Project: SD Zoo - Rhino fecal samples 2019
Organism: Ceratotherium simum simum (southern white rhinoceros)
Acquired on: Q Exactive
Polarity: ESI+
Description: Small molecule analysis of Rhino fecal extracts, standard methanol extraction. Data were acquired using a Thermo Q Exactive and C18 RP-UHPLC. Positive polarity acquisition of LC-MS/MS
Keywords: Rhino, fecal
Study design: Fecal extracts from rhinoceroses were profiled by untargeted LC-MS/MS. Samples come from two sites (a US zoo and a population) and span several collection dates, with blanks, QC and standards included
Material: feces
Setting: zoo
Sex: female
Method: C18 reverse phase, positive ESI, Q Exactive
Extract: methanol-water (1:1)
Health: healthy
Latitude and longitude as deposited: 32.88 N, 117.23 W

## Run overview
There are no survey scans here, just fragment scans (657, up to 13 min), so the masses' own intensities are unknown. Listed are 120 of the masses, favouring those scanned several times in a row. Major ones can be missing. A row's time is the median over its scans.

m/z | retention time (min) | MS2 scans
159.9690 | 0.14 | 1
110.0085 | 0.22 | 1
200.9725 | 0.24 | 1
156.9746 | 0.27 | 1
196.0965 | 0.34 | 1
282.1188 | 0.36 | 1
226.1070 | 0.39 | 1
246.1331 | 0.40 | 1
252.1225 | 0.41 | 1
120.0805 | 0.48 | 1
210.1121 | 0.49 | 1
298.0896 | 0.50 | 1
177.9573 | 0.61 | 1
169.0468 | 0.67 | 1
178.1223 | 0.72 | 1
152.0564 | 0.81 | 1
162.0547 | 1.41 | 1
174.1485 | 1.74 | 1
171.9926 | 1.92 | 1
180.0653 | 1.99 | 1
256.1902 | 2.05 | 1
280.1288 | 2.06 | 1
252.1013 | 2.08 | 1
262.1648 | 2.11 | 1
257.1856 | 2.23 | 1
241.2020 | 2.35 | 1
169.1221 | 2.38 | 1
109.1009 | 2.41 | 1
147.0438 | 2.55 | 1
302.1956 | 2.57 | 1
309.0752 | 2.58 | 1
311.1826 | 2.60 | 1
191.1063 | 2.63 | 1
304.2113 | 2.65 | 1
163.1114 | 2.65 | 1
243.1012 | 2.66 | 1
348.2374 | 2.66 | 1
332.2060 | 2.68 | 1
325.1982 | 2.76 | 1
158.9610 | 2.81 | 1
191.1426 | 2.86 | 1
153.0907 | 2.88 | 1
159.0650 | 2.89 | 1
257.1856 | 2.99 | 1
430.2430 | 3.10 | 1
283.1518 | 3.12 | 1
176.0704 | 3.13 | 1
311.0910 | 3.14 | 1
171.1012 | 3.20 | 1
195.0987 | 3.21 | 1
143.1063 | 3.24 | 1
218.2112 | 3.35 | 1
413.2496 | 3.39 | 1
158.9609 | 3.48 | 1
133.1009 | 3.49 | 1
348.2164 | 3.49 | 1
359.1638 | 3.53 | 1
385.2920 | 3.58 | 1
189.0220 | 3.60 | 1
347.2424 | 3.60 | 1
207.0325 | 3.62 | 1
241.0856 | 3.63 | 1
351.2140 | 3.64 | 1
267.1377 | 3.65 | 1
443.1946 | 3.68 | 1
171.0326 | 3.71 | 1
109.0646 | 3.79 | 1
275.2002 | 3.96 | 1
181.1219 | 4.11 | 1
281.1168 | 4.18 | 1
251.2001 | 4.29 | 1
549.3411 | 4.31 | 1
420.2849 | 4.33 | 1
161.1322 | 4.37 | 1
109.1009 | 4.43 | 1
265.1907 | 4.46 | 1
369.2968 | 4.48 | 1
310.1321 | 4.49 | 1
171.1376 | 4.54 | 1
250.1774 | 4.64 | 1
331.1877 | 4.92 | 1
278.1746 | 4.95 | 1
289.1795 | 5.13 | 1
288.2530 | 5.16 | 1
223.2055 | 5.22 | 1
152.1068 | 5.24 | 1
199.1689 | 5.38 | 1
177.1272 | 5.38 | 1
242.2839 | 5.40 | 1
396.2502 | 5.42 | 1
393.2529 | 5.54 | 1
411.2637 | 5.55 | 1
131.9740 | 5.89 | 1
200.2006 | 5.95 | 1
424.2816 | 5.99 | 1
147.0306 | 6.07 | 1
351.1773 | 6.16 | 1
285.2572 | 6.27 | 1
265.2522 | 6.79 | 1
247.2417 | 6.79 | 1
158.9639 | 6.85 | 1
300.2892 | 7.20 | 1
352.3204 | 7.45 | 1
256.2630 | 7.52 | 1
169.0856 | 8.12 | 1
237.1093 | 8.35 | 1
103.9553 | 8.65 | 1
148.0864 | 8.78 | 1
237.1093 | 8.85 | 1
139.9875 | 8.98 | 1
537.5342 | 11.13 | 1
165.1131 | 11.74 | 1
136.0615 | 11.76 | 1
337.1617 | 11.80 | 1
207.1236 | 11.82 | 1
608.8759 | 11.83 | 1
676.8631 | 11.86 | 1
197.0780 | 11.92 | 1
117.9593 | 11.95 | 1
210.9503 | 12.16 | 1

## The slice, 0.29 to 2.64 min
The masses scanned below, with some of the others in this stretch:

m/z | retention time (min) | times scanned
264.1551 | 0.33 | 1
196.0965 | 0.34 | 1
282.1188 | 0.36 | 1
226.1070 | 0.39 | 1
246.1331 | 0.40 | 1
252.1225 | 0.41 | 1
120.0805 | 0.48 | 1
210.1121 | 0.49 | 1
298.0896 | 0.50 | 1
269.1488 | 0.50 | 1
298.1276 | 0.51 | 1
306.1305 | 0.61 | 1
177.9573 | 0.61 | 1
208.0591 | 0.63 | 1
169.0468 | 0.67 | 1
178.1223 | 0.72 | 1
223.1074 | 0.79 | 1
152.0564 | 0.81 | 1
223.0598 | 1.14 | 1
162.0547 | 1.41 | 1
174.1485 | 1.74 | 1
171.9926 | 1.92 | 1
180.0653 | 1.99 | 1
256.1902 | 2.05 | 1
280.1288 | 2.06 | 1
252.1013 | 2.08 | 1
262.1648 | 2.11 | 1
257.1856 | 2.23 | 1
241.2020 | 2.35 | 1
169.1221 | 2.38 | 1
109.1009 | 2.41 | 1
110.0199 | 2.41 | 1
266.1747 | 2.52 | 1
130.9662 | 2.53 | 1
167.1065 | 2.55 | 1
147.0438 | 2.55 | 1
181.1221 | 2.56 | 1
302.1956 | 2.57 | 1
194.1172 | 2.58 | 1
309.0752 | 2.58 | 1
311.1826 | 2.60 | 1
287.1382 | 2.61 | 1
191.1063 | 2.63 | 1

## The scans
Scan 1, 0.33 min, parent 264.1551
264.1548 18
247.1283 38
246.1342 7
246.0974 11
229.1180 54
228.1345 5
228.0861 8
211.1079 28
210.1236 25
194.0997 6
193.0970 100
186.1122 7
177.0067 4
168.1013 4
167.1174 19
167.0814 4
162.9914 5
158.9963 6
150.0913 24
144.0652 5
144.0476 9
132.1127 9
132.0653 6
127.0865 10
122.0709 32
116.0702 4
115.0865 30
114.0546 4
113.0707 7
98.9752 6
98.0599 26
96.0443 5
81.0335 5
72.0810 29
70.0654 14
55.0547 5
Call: C10H22N3O5+; most likely C10H21N3O5 as [M+H]+. No structure assigned. Estimated probability 0.80.
Peak formulas, by exact mass: 55.0547 = C4H7+; 70.0654 = C4H8N+ loss of C6H14N2O5; 72.0810 = C4H10N+ loss of C6H12N2O5; 81.0335 = C5H5O+; 96.0443 = C5H6NO+; 98.0599 = C5H8NO+ loss of C5H14N2O4; 113.0707 = C5H9N2O+ loss of C5H13NO4; 114.0546 = C5H8NO2+ loss of C5H14N2O3; 115.0865 = C5H11N2O+ loss of C5H11NO4; 116.0702 = C5H10NO2+ loss of C5H12N2O3; 122.0709 = C6H8N3+; 127.0865 = C6H11N2O+ loss of C4H11NO4; 132.0653 = C5H10NO3+ loss of C5H12N2O2; 132.1127 = C5H14N3O+ loss of C5H8O4; 144.0652 = C6H10NO3+ loss of C4H12N2O2; 150.0913 = C9H12NO+; 167.0814 = C8H11N2O2+; 167.1174 = C9H15N2O+; 168.1013 = C9H14NO2+; 186.1122 = C9H16NO3+ loss of CH6N2O2; 193.0970 = C10H13N2O2+; 210.1236 = C10H16N3O2+ loss of 3 H2O; 211.1079 = C10H15N2O3+ loss of 2 H2O + NH3; 228.1345 = C10H18N3O3+ loss of 2 H2O; 229.1180 = C10H17N2O4+ loss of H2O + NH3; 247.1283 = C10H19N2O5+ loss of NH3; 264.1548 = C10H22N3O5+ precursor

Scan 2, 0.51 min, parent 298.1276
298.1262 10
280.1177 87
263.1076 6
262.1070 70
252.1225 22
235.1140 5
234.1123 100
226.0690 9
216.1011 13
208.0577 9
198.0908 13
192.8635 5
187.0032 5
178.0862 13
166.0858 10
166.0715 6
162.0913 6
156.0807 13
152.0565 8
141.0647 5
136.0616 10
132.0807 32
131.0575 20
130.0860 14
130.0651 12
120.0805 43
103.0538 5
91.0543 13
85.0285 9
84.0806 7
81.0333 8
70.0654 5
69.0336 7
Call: C14H20NO6+; most likely C14H19NO6 as [M+H]+. No structure assigned. Estimated probability 0.95. Likely class: Carboxylic acids and derivatives.
Structure candidates for C14H19NO6 [M+H]+, most likely first: O=C(O)C(Cc1ccccc1)NCC1(O)OCC(O)C1O, p=0.24; O=C(O)C(Cc1ccccc1)NCC(=O)C(O)C(O)CO, p=0.19; not listed, p=0.57
Peak formulas, by exact mass: 69.0336 = C4H5O+; 70.0654 = C4H8N+; 81.0333 = C5H5O+; 84.0806 = C5H10N+; 85.0285 = C4H5O2+; 91.0543 = C7H7+; 103.0538 = C8H7+ loss of C6H13NO6; 120.0805 = C8H10N+ loss of C6H10O6; 130.0651 = C9H8N+ loss of C5H12O6; 130.0860 = C6H12NO2+ loss of C8H8O4; 132.0807 = C9H10N+ loss of C5H10O6; 156.0807 = C11H10N+; 162.0913 = C10H12NO+ loss of C4H8O5; 166.0715 = C5H12NO5+ loss of C9H8O; 166.0858 = C9H12NO2+ loss of C5H8O4; 178.0862 = C10H12NO2+ loss of C4H8O4; 198.0908 = C13H12NO+; 216.1011 = C13H14NO2+; 234.1123 = C13H16NO3+ loss of CH2O2 + H2O; 252.1225 = C13H18NO4+ loss of CH2O2; 262.1070 = C14H16NO4+ loss of 2 H2O; 280.1177 = C14H18NO5+ loss of H2O; 298.1262 = C14H20NO6+ precursor

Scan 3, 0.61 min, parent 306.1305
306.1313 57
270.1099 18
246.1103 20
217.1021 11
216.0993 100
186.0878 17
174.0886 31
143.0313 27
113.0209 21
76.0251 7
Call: C14H21NNaO5+; most likely C14H21NO5 as [M+Na]+. No structure assigned. Estimated probability 0.99.
Peak formulas, by exact mass: 113.0209 = C3H6NaO3+ loss of C11H15NO2; 143.0313 = C4H8NaO4+ loss of C10H13NO; 174.0886 = C9H13NNaO+ loss of C5H8O4; 186.0878 = C10H13NNaO+ loss of C4H8O4; 216.0993 = C11H15NNaO2+ loss of C3H6O3; 246.1103 = C12H17NNaO3+ loss of C2H4O2; 306.1313 = C14H21NNaO5+ precursor

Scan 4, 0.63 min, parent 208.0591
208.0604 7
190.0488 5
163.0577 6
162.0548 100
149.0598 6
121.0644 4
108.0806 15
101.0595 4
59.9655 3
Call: C10H10NO4+; most likely C10H9NO4 as [M+H]+. No structure assigned. Estimated probability 0.91.
Peak formulas, by exact mass: 108.0806 = C7H10N+ loss of C3O4; 121.0644 = C8H9O+ loss of C2HNO3; 149.0598 = C9H9O2+ loss of CHNO2; 162.0548 = C9H8NO2+ loss of CH2O2; 190.0488 = C10H8NO3+ loss of H2O; 208.0604 = C10H10NO4+ precursor

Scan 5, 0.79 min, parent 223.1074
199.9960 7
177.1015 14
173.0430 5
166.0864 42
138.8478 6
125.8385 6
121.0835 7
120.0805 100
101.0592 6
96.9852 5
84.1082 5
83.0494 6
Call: Glycyl-phenylalanine, NCC(=O)NC(Cc1ccccc1)C(=O)O or a close isomer (C11H14N2O3, [M+H]+). Estimated probability 0.90. Likely class: Carboxylic acids and derivatives.
Peak formulas, by exact mass: 83.0494 = C5H7O+ loss of C6H8N2O2; 101.0592 = C5H9O2+ loss of C6H6N2O; 120.0805 = C8H10N+ loss of C3H5NO3; 166.0864 = C9H12NO2+ loss of C2H3NO; 177.1015 = C10H13N2O+ loss of CH2O2

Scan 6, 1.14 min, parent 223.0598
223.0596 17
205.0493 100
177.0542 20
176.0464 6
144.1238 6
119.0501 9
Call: C11H11O5+; most likely C11H10O5 as [M+H]+. No structure assigned. Estimated probability 0.90.
Structure candidates for C11H10O5 [M+H]+, most likely first: 5-(2-carboxyethenyl)-2-methoxybenzoic acid, COc1ccc(C=CC(=O)O)cc1C(=O)O, p=0.35; not listed, p=0.65
Peak formulas, by exact mass: 177.0542 = C10H9O3+ loss of CH2O2; 205.0493 = C11H9O4+ loss of H2O; 223.0596 = C11H11O5+ precursor

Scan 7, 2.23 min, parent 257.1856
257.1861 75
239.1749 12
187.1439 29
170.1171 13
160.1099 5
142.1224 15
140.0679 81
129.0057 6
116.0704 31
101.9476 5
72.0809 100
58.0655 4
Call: Composition C13H25N2O3+; not identified further. Estimated probability 0.98.
Peak formulas, by exact mass: 58.0655 = C3H8N+ loss of C10H17NO3; 72.0809 = C4H10N+ loss of C9H15NO3; 116.0704 = C5H10NO2+ loss of C8H15NO; 142.1224 = C8H16NO+ loss of C5H9NO2; 170.1171 = C9H16NO2+ loss of C4H9NO; 187.1439 = C9H19N2O2+ loss of C4H6O; 239.1749 = C13H23N2O2+ loss of H2O; 257.1861 = C13H25N2O3+ precursor

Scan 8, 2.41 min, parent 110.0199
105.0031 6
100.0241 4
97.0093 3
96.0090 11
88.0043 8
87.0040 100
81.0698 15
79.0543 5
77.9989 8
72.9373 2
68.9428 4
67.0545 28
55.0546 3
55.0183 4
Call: Reads as inorganic or metal-containing ion. This scan alone may not settle the call. Estimated probability 0.90.

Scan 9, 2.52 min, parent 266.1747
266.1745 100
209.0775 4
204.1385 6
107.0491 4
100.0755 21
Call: C15H24NO3+; most likely C15H23NO3 as [M+H]+. No structure assigned. Estimated probability 0.89.
Peak formulas, by exact mass: 100.0755 = C5H10NO+ loss of C10H14O2; 107.0491 = C7H7O+ loss of C8H17NO2; 204.1385 = C13H18NO+ loss of C2H6O2; 266.1745 = C15H24NO3+ precursor

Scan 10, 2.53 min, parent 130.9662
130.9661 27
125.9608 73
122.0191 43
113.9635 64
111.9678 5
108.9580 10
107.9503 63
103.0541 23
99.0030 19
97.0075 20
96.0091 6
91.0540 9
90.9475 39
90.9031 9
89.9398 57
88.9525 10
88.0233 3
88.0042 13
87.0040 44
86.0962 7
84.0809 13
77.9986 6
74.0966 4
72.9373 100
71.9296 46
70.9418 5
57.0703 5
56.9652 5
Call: Reads as iron adduct ion (FeC2H5NO2+). Estimated probability 0.97.

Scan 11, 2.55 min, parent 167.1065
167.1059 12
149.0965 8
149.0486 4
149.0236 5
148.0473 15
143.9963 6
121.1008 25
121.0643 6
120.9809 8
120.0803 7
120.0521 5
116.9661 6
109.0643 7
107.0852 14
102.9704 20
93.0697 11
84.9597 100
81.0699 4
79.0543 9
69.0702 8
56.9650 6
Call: Composition C10H15O2+; not identified further. This scan alone may not settle the call. Much of the strong signal is not assigned to this ion.

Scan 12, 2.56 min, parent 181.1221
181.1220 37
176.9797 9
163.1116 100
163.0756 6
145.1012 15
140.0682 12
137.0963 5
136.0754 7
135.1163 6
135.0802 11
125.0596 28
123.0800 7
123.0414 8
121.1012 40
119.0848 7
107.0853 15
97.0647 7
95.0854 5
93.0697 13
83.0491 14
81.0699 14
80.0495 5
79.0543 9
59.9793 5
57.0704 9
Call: C11H17O2+; most likely C11H16O2 as [M+H]+. No structure assigned. Estimated probability 0.88.
Structure candidates for C11H16O2 [M+H]+, most likely first: Dihydroactinidiolide, CC1(C)CCCC2(C)OC(=O)C=C12, p=0.30; 4-(4-methylpent-3-enyl)-2,3-dihydropyran-6-one, CC(C)=CCCC1=CC(=O)OCC1, p=0.05; not listed, p=0.65
Peak formulas, by exact mass: 57.0704 = C4H9+ loss of C7H8O2; 79.0543 = C6H7+ loss of C5H10O2; 81.0699 = C6H9+ loss of C5H8O2; 83.0491 = C5H7O+ loss of C6H10O; 93.0697 = C7H9+ loss of C4H8O2; 95.0854 = C7H11+ loss of C4H6O2; 97.0647 = C6H9O+ loss of C5H8O; 107.0853 = C8H11+ loss of C3H6O2; 119.0848 = C9H11+ loss of C2H6O2; 121.1012 = C9H13+ loss of C2H4O2; 123.0800 = C8H11O+ loss of C3H6O; 125.0596 = C7H9O2+ loss of C4H8; 135.0802 = C9H11O+ loss of C2H6O; 135.1163 = C10H15+ loss of CH2O2; 137.0963 = C9H13O+ loss of C2H4O; 145.1012 = C11H13+ loss of 2 H2O; 163.1116 = C11H15O+ loss of H2O; 181.1220 = C11H17O2+ precursor

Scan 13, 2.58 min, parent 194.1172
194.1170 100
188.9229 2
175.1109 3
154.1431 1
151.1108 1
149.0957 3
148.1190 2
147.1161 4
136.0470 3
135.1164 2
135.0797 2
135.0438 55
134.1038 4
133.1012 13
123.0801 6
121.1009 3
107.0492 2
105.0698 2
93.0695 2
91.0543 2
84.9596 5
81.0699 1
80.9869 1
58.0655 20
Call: [M]+ of C11H16NO2; best candidate, uncertain: (4-carboxyphenyl)methyl-trimethylazanium, C[N+](C)(C)Cc1ccc(C(=O)O)cc1. Estimated probability 0.52.
Structure candidates for C11H16NO2 [M]+, most likely first: (4-carboxyphenyl)methyl-trimethylazanium, C[N+](C)(C)Cc1ccc(C(=O)O)cc1, p=0.52; (3-carboxyphenyl)methyl-trimethylazanium, C[N+](C)(C)Cc1cccc(C(=O)O)c1, p=0.06; not listed, p=0.42
Peak formulas, by exact mass: 58.0655 = C3H8N+ loss of C8H8O2; 105.0698 = C8H9+ loss of C3H7NO2; 121.1009 = C9H13+ loss of C2H3NO2; 123.0801 = C8H11O+ loss of C3H5NO; 133.1012 = C10H13+ loss of CH3NO2; 135.0438 = C8H7O2+ loss of C3H9N; 149.0957 = C10H13O+ loss of CH3NO; 194.1170 = C11H16NO2+ precursor

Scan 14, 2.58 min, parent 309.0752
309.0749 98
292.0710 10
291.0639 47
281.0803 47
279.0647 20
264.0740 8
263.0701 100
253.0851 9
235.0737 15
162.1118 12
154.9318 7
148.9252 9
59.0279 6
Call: C18H13O5+; most likely C18H12O5 as [M+H]+. No structure assigned. Estimated probability 0.74.
Structure candidates for C18H12O5 [M+H]+, most likely first: 4,9,11-trihydroxy-2-methyl-11H-benzo[b]fluorene-5,10-dione, Cc1cc(O)c2c(c1)C(O)C1=C2C(=O)c2cccc(O)c2C1=O, p=0.06; Lagumycin B, Cc1cc(O)c2c(c1)COC1=C2C(=O)c2cccc(O)c2C1=O, p=0.05; not listed, p=0.89
Peak formulas, by exact mass: 253.0851 = C16H13O3+ loss of C2O2; 263.0701 = C17H11O3+ loss of CH2O2; 279.0647 = C17H11O4+ loss of CH2O; 281.0803 = C17H13O4+ loss of CO; 291.0639 = C18H11O4+ loss of H2O; 309.0749 = C18H13O5+ precursor

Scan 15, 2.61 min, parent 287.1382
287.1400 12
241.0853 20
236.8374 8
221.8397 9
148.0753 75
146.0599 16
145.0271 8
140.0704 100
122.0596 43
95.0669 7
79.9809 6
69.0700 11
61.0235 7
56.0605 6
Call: C16H19N2O3+; most likely C16H18N2O3 as [M+H]+. No structure assigned. Estimated probability 0.73.
Peak formulas, by exact mass: 69.0700 = C5H9+; 122.0596 = C7H8NO+ loss of C9H11NO2; 140.0704 = C7H10NO2+ loss of C9H9NO; 146.0599 = C9H8NO+ loss of C7H11NO2; 148.0753 = C9H10NO+ loss of C7H9NO2; 241.0853 = C15H13O3+ loss of CH6N2; 287.1400 = C16H19N2O3+ precursor

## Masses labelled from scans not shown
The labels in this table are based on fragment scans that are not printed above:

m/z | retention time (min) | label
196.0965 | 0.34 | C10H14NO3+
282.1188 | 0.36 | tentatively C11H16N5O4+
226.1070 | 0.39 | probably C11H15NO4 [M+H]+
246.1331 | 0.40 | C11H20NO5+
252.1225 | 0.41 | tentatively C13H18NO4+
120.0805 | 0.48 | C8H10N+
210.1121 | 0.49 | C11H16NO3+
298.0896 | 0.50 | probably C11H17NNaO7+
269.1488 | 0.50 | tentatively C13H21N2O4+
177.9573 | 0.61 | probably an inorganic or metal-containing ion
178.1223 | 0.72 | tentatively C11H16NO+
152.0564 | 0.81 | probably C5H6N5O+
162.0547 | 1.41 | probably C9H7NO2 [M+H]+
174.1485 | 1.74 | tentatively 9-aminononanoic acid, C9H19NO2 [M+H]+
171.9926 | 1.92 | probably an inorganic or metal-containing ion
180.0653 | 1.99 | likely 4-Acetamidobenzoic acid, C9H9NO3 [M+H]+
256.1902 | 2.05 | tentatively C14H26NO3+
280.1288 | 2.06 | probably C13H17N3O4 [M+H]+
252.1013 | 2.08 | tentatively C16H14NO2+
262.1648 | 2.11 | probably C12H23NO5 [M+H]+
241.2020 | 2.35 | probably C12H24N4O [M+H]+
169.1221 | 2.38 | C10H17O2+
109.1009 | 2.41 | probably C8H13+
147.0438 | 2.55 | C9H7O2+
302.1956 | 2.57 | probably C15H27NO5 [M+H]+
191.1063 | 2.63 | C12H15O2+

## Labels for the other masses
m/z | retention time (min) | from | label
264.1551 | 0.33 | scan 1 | probably C10H21N3O5 [M+H]+
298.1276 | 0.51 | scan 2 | probably C14H19NO6 [M+H]+
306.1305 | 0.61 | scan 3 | probably C14H21NO5 [M+Na]+
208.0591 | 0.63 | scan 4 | probably C10H9NO4 [M+H]+
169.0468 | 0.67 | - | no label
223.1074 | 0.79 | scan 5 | Glycyl-phenylalanine or an isomer, C11H14N2O3 [M+H]+
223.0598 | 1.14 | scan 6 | probably C11H10O5 [M+H]+
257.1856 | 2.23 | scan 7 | C13H25N2O3+
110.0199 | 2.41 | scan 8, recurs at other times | probably an inorganic or metal-containing ion (perhaps background, or a peak's tail)
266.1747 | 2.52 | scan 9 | probably C15H23NO3 [M+H]+
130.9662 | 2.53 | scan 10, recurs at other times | probably an iron adduct ion (perhaps background, or a peak's tail)
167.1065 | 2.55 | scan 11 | probably C10H15O2+ (the spectrum may be mixed)
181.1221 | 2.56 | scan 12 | probably C11H16O2 [M+H]+
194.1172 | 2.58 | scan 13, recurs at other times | tentatively (4-carboxyphenyl)methyl-trimethylazanium, C11H16NO2 [M]+, usually a lab contaminant (perhaps background, or a peak's tail)
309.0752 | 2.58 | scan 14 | probably C18H12O5 [M+H]+
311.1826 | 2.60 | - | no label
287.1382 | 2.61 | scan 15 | probably C16H18N2O3 [M+H]+